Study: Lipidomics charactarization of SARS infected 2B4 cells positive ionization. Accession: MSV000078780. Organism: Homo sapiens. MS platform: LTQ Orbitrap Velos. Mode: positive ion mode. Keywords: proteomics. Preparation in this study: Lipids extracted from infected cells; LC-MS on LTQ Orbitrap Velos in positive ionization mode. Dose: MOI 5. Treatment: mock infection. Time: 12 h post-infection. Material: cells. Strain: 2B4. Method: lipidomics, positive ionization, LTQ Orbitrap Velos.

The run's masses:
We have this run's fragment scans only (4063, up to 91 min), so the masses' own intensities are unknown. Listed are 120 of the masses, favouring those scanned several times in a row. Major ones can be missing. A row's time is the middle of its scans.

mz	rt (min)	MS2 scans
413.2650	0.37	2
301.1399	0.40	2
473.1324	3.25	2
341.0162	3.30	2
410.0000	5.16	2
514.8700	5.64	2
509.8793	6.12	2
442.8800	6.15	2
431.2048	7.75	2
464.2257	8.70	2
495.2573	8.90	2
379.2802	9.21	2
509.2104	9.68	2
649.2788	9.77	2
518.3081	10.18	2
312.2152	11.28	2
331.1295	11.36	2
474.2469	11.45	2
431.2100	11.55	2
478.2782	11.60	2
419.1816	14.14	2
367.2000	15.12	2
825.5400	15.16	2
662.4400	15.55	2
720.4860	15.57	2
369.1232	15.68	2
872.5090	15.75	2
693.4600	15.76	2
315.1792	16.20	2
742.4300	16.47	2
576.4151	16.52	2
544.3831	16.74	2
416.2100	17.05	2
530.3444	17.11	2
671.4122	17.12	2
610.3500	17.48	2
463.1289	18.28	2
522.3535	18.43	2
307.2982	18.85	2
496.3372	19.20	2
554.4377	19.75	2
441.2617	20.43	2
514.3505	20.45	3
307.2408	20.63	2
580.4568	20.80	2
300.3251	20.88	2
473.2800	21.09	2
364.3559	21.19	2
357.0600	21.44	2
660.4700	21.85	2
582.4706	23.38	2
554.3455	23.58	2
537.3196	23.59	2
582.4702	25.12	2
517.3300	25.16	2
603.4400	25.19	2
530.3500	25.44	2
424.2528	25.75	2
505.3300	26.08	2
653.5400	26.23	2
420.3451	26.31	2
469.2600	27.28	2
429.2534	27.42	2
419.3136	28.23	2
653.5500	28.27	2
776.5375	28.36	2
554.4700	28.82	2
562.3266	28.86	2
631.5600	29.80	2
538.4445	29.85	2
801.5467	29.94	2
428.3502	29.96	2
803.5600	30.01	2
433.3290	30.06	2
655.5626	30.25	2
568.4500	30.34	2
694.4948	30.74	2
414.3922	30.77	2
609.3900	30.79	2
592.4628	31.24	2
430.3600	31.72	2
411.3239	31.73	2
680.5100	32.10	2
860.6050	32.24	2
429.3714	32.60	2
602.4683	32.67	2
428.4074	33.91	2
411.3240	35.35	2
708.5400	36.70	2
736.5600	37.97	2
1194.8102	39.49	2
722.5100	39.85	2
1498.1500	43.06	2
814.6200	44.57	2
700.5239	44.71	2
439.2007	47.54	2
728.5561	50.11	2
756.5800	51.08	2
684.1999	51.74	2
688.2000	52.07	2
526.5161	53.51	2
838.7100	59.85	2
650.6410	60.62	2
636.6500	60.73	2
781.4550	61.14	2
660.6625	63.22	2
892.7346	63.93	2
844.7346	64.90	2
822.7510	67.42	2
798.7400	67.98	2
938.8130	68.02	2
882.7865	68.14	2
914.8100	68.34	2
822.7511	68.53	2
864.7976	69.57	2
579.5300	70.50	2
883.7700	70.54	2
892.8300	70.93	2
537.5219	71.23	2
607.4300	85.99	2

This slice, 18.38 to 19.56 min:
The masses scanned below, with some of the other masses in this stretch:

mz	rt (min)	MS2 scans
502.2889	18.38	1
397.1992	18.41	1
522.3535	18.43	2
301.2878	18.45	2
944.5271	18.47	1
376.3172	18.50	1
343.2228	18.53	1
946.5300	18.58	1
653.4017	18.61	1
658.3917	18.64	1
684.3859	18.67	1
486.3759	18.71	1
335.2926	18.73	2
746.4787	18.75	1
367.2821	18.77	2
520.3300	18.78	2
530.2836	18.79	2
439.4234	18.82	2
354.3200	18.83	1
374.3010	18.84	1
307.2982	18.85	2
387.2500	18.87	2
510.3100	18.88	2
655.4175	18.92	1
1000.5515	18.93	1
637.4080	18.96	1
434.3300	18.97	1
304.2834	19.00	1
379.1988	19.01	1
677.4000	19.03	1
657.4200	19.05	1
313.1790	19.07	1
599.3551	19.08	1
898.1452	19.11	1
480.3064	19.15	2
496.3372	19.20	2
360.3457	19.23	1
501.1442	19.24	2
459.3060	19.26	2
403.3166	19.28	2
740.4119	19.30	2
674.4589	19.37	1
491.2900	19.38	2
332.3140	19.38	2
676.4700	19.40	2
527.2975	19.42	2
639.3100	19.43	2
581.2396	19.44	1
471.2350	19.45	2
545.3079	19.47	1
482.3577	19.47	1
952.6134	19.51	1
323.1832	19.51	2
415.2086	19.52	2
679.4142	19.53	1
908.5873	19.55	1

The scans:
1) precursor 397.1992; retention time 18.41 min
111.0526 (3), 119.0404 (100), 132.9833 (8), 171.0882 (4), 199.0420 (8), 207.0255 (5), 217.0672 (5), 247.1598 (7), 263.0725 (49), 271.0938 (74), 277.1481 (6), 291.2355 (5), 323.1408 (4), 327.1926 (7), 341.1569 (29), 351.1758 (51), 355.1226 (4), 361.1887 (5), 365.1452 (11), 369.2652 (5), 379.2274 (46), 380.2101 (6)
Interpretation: Ion formula C24H29O5+; adduct and structure open. A better scan would help confirm this. Some main peaks are unassigned, so the spectrum may be mixed.

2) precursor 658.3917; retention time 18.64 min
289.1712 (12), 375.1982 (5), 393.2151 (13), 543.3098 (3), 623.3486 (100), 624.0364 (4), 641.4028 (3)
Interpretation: Ion formula C37H56NO9+; adduct and structure open. A better scan would help confirm this.

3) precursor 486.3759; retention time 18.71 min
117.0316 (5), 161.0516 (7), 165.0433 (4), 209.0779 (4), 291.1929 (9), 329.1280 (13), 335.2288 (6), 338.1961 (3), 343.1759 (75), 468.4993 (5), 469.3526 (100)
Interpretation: [M+NH4]+ of C27H48O6; best candidate, uncertain: CCCCCCCCCc1ccc(OCCOCCOCCOCCOCCOCC)cc1. A better scan would help confirm this. Confidence 0.65.
Annotated peaks: 469.3526 = C27H49O6+ (loss of NH3)
Structure candidates for C27H48O6 [M+NH4]+, most likely first: CCCCCCCCCc1ccc(OCCOCCOCCOCCOCCOCC)cc1 (0.65); other (0.35)

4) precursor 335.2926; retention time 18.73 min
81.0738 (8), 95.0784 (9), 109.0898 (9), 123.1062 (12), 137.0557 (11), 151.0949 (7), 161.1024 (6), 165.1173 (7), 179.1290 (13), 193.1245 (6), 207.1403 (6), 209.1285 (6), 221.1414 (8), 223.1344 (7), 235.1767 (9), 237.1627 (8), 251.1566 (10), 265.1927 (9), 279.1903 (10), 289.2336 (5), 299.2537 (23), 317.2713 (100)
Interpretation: Ion formula C22H39O2+; adduct and structure open. A better scan would help confirm this. Some main peaks are unassigned, so the spectrum may be mixed.

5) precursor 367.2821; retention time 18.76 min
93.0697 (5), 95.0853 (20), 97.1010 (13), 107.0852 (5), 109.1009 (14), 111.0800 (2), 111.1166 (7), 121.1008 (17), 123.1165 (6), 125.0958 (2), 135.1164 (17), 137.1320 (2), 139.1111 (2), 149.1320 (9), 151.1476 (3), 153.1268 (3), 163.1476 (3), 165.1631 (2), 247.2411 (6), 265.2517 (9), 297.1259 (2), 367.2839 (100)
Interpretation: Ion formula C22H39O4+; adduct and structure open. Confidence 0.99.
Annotated peaks: 367.2839 = precursor; 265.2517 = C18H33O+ (loss of C4H6O3); 247.2411 = C18H31+ (loss of C4H8O4); 165.1631 = C12H21+; 163.1476 = C12H19+; 153.1268 = C10H17O+; 151.1476 = C11H19+; 149.1320 = C11H17+; 139.1111 = C9H15O+; 137.1320 = C10H17+; 135.1164 = C10H15+; 125.0958 = C8H13O+; 123.1165 = C9H15+; 121.1008 = C9H13+; 111.1166 = C8H15+; 111.0800 = C7H11O+; 109.1009 = C8H13+; 107.0852 = C8H11+; 97.1010 = C7H13+; 95.0853 = C7H11+; 93.0697 = C7H9+

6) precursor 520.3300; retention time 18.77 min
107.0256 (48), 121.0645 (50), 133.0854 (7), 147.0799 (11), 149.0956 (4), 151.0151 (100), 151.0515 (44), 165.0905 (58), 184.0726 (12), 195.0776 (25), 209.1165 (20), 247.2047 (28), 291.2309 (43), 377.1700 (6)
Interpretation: By mass alone: 133.0854 C6H13O3+, 121.0645 C8H9O+.

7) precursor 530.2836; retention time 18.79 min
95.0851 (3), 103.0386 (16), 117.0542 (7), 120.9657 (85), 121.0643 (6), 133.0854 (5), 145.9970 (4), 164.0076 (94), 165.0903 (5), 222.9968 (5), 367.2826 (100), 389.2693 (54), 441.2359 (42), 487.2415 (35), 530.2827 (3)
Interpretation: C24H46NNaO8P+; most likely C24H46NO8P as [M+Na]+. No structure assigned. Confidence 0.96.
Annotated peaks: 530.2827 = precursor; 487.2415 = C22H41NaO8P+ (loss of C2H5N); 441.2359 = C21H39NaO6P+ (loss of C3H7NO2); 367.2826 = C22H39O4+ (loss of C2H7NNaO4P); 222.9968 = C4H9NaO7P+; 165.0903 = C10H13O2+; 164.0076 = C2H8NNaO4P+; 133.0854 = C6H13O3+; 121.0643 = C8H9O+; 117.0542 = C5H9O3+; 103.0386 = C4H7O3+
Structure candidates for C24H46NO8P [M+Na]+, most likely first: CCCCCCCCC=CCCCCCCCC(=O)OCC(COP(=O)(O)OCCN)OC=O (in silico) (0.07); CCCCCCCCC=CCCCCCCCC(=O)OC(COC=O)COP(=O)(O)OCCN (in silico) (0.05); other (0.88)

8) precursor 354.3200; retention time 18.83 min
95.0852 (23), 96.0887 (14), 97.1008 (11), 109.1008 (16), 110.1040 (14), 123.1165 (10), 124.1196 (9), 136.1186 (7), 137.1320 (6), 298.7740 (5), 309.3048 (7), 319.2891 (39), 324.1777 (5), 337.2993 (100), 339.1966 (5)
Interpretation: By mass alone: 137.1320 C10H17+, 123.1165 C9H15+, 109.1008 C8H13+, 97.1008 C7H13+, 95.0852 C7H11+.

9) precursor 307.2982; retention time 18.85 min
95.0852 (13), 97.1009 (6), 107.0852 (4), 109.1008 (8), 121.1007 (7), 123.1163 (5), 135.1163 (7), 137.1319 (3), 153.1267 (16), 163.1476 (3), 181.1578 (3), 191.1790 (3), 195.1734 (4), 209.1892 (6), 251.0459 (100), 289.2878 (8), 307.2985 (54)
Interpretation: By mass alone: 153.1267 C10H17O+, 135.1163 C10H15+, 123.1163 C9H15+, 121.1007 C9H13+, 109.1008 C8H13+, 97.1009 C7H13+, 95.0852 C7H11+.

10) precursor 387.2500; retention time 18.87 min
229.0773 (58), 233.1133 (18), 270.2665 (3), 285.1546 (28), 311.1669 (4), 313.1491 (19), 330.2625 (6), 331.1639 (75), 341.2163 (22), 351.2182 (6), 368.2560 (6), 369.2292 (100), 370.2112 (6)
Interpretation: Tentative composition C24H35O4+. A better scan would help confirm this. Some main peaks are unassigned, so the spectrum may be mixed.

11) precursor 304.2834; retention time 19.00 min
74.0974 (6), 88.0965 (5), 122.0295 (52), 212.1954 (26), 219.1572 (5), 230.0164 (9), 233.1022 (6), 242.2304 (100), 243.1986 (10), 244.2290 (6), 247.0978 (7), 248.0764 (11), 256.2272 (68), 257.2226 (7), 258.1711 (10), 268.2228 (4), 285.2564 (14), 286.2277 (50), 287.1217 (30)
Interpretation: Tentative composition C17H38NO3+. Some main peaks are unassigned, so the spectrum may be mixed.

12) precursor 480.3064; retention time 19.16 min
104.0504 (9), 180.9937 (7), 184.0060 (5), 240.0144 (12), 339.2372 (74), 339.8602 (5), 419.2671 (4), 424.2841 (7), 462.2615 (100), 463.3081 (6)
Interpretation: Ion formula C23H47NO7P+; adduct and structure open. A better scan would help confirm this.

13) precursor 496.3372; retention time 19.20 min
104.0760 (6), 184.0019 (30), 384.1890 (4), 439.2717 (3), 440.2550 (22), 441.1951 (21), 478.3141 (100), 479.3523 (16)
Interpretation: Tentative composition C24H51NO7P+. Some main peaks are unassigned, so the spectrum may be mixed.

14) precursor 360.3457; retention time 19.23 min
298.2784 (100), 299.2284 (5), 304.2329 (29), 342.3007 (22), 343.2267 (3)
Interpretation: Tentative composition C21H46NO3+.

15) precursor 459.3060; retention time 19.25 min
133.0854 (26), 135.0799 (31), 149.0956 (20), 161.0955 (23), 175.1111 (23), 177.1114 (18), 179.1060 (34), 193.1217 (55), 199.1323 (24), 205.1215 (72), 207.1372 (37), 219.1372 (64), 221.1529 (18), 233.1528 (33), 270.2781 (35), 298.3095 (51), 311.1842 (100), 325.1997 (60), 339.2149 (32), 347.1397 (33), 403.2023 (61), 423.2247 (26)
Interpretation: By mass alone: 149.0956 C10H13O+, 135.0799 C9H11O+, 133.0854 C6H13O3+. Possible markers: 133.0854 (polyethylene glycol unit). Ranked ion formulas (unconfirmed): C26H44NaO5+ 0.14.

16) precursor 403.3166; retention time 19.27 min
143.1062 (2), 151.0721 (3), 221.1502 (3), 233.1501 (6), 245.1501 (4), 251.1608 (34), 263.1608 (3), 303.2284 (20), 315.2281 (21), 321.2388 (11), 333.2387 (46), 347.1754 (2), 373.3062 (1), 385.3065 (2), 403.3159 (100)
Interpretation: Ranked ion formulas (unconfirmed): C24H44NaO3+ 0.22.

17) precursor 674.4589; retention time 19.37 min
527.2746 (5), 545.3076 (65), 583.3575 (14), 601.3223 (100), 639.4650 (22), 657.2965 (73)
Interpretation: Tentative composition C39H64NO8+. A better scan would help confirm this. Some main peaks are unassigned, so the spectrum may be mixed.

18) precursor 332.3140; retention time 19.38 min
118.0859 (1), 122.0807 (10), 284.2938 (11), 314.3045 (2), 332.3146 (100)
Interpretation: Tentative composition C19H42NO3+. Confidence 0.62.
Annotated peaks: 332.3146 = precursor; 314.3045 = C19H40NO2+ (loss of H2O); 284.2938 = C18H38NO+ (loss of CH4O2); 122.0807 = C4H12NO3+; 118.0859 = C5H12NO2+

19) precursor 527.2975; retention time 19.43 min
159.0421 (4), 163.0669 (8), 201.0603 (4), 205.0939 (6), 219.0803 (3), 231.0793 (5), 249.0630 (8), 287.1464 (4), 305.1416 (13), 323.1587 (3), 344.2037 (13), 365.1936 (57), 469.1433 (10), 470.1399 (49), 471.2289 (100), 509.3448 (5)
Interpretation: Tentative composition C31H43O7+. A better scan would help confirm this. Some main peaks are unassigned, so the spectrum may be mixed.

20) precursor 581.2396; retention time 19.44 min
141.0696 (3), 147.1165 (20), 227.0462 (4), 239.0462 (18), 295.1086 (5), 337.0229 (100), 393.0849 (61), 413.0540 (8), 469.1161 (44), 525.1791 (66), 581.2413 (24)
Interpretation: Mass differences fit C4H8 to 525.1791. By mass alone: 147.1165 C11H15+. Ranked ion formulas (unconfirmed): C29H43O8P2+ 0.15; C23H42NaO15+ 0.09.

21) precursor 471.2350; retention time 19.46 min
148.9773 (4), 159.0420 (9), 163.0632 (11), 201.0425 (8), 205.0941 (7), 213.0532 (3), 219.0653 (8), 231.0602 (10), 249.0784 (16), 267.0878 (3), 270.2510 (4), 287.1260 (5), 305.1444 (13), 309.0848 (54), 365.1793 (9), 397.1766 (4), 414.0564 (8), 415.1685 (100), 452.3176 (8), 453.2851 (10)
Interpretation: Ion formula C27H35O7+; adduct and structure open. A better scan would help confirm this. Some main peaks are unassigned, so the spectrum may be mixed.

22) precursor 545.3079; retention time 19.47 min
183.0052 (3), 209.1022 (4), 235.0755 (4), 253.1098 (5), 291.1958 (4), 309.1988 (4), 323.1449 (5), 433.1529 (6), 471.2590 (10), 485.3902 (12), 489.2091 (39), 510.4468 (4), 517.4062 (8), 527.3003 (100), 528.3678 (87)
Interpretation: Tentative composition C31H45O8+. This ion alone may not settle the call. Some main peaks are unassigned, so the spectrum may be mixed.

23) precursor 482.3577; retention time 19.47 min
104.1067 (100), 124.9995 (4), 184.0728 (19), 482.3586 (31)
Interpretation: Probably LPC O-16:0, C24H52NO6P, as [M+H]+. Confidence 0.84.
Annotated peaks: 482.3586 = precursor; 184.0728 = C5H15NO4P+; 104.1067 = C5H14NO+

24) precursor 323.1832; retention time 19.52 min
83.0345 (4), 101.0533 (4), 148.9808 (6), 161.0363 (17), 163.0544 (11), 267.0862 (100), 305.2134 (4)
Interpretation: Tentative composition C18H27O5+. A better scan would help confirm this. Some main peaks are unassigned, so the spectrum may be mixed.

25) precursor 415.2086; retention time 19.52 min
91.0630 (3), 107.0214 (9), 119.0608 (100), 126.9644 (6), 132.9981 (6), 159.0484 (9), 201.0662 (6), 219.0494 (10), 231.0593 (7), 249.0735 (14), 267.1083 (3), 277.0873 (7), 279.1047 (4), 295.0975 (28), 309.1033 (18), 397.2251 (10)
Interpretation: Ion formula C24H31O6+; adduct and structure open. A better scan would help confirm this. Some main peaks are unassigned, so the spectrum may be mixed.

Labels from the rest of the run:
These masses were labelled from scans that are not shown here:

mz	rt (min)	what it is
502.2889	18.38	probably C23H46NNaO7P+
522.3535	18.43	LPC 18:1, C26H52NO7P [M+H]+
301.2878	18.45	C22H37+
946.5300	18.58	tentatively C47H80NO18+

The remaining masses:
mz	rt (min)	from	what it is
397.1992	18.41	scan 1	probably C24H29O5+ (the spectrum may be mixed)
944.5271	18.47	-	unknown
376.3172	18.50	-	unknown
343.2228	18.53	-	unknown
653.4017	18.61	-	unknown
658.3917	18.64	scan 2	probably C37H56NO9+
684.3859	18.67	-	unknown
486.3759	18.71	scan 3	tentatively CCCCCCCCCc1ccc(OCCOCCOCCOCCOCCOCC)cc1, C27H48O6 [M+NH4]+, usually a lab contaminant
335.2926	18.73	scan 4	probably C22H39O2+ (the spectrum may be mixed)
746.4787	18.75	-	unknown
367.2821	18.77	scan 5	C22H39O4+
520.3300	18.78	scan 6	unknown
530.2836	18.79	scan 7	probably C24H46NO8P [M+Na]+
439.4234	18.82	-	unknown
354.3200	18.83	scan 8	unknown
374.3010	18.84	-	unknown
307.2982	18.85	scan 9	unknown
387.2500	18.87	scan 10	tentatively C24H35O4+ (the spectrum may be mixed)
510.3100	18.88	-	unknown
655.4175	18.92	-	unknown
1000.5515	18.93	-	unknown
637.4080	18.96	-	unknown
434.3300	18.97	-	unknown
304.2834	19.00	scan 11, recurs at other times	tentatively C17H38NO3+ (the spectrum may be mixed) (perhaps background, or a peak's tail)
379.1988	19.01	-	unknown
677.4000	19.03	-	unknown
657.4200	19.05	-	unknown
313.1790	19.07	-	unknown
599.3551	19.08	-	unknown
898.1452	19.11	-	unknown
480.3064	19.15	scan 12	probably C23H47NO7P+
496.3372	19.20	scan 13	tentatively C24H51NO7P+ (the spectrum may be mixed)
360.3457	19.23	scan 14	tentatively C21H46NO3+
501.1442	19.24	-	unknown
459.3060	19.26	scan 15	unknown
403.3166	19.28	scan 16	unknown
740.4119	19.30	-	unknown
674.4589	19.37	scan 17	tentatively C39H64NO8+ (the spectrum may be mixed)
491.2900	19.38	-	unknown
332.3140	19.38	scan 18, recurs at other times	tentatively C19H42NO3+ (perhaps background, or a peak's tail)
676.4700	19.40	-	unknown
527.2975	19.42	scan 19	tentatively C31H43O7+ (the spectrum may be mixed)
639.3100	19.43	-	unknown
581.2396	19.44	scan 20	unknown
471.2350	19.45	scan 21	probably C27H35O7+ (the spectrum may be mixed)
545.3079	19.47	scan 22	tentatively C31H45O8+ (the spectrum may be mixed)
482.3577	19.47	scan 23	likely LPC O-16:0, C24H52NO6P [M+H]+
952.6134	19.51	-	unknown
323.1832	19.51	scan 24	tentatively C18H27O5+ (the spectrum may be mixed)
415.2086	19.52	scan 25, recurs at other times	probably C24H31O6+ (the spectrum may be mixed) (perhaps background, or a peak's tail)
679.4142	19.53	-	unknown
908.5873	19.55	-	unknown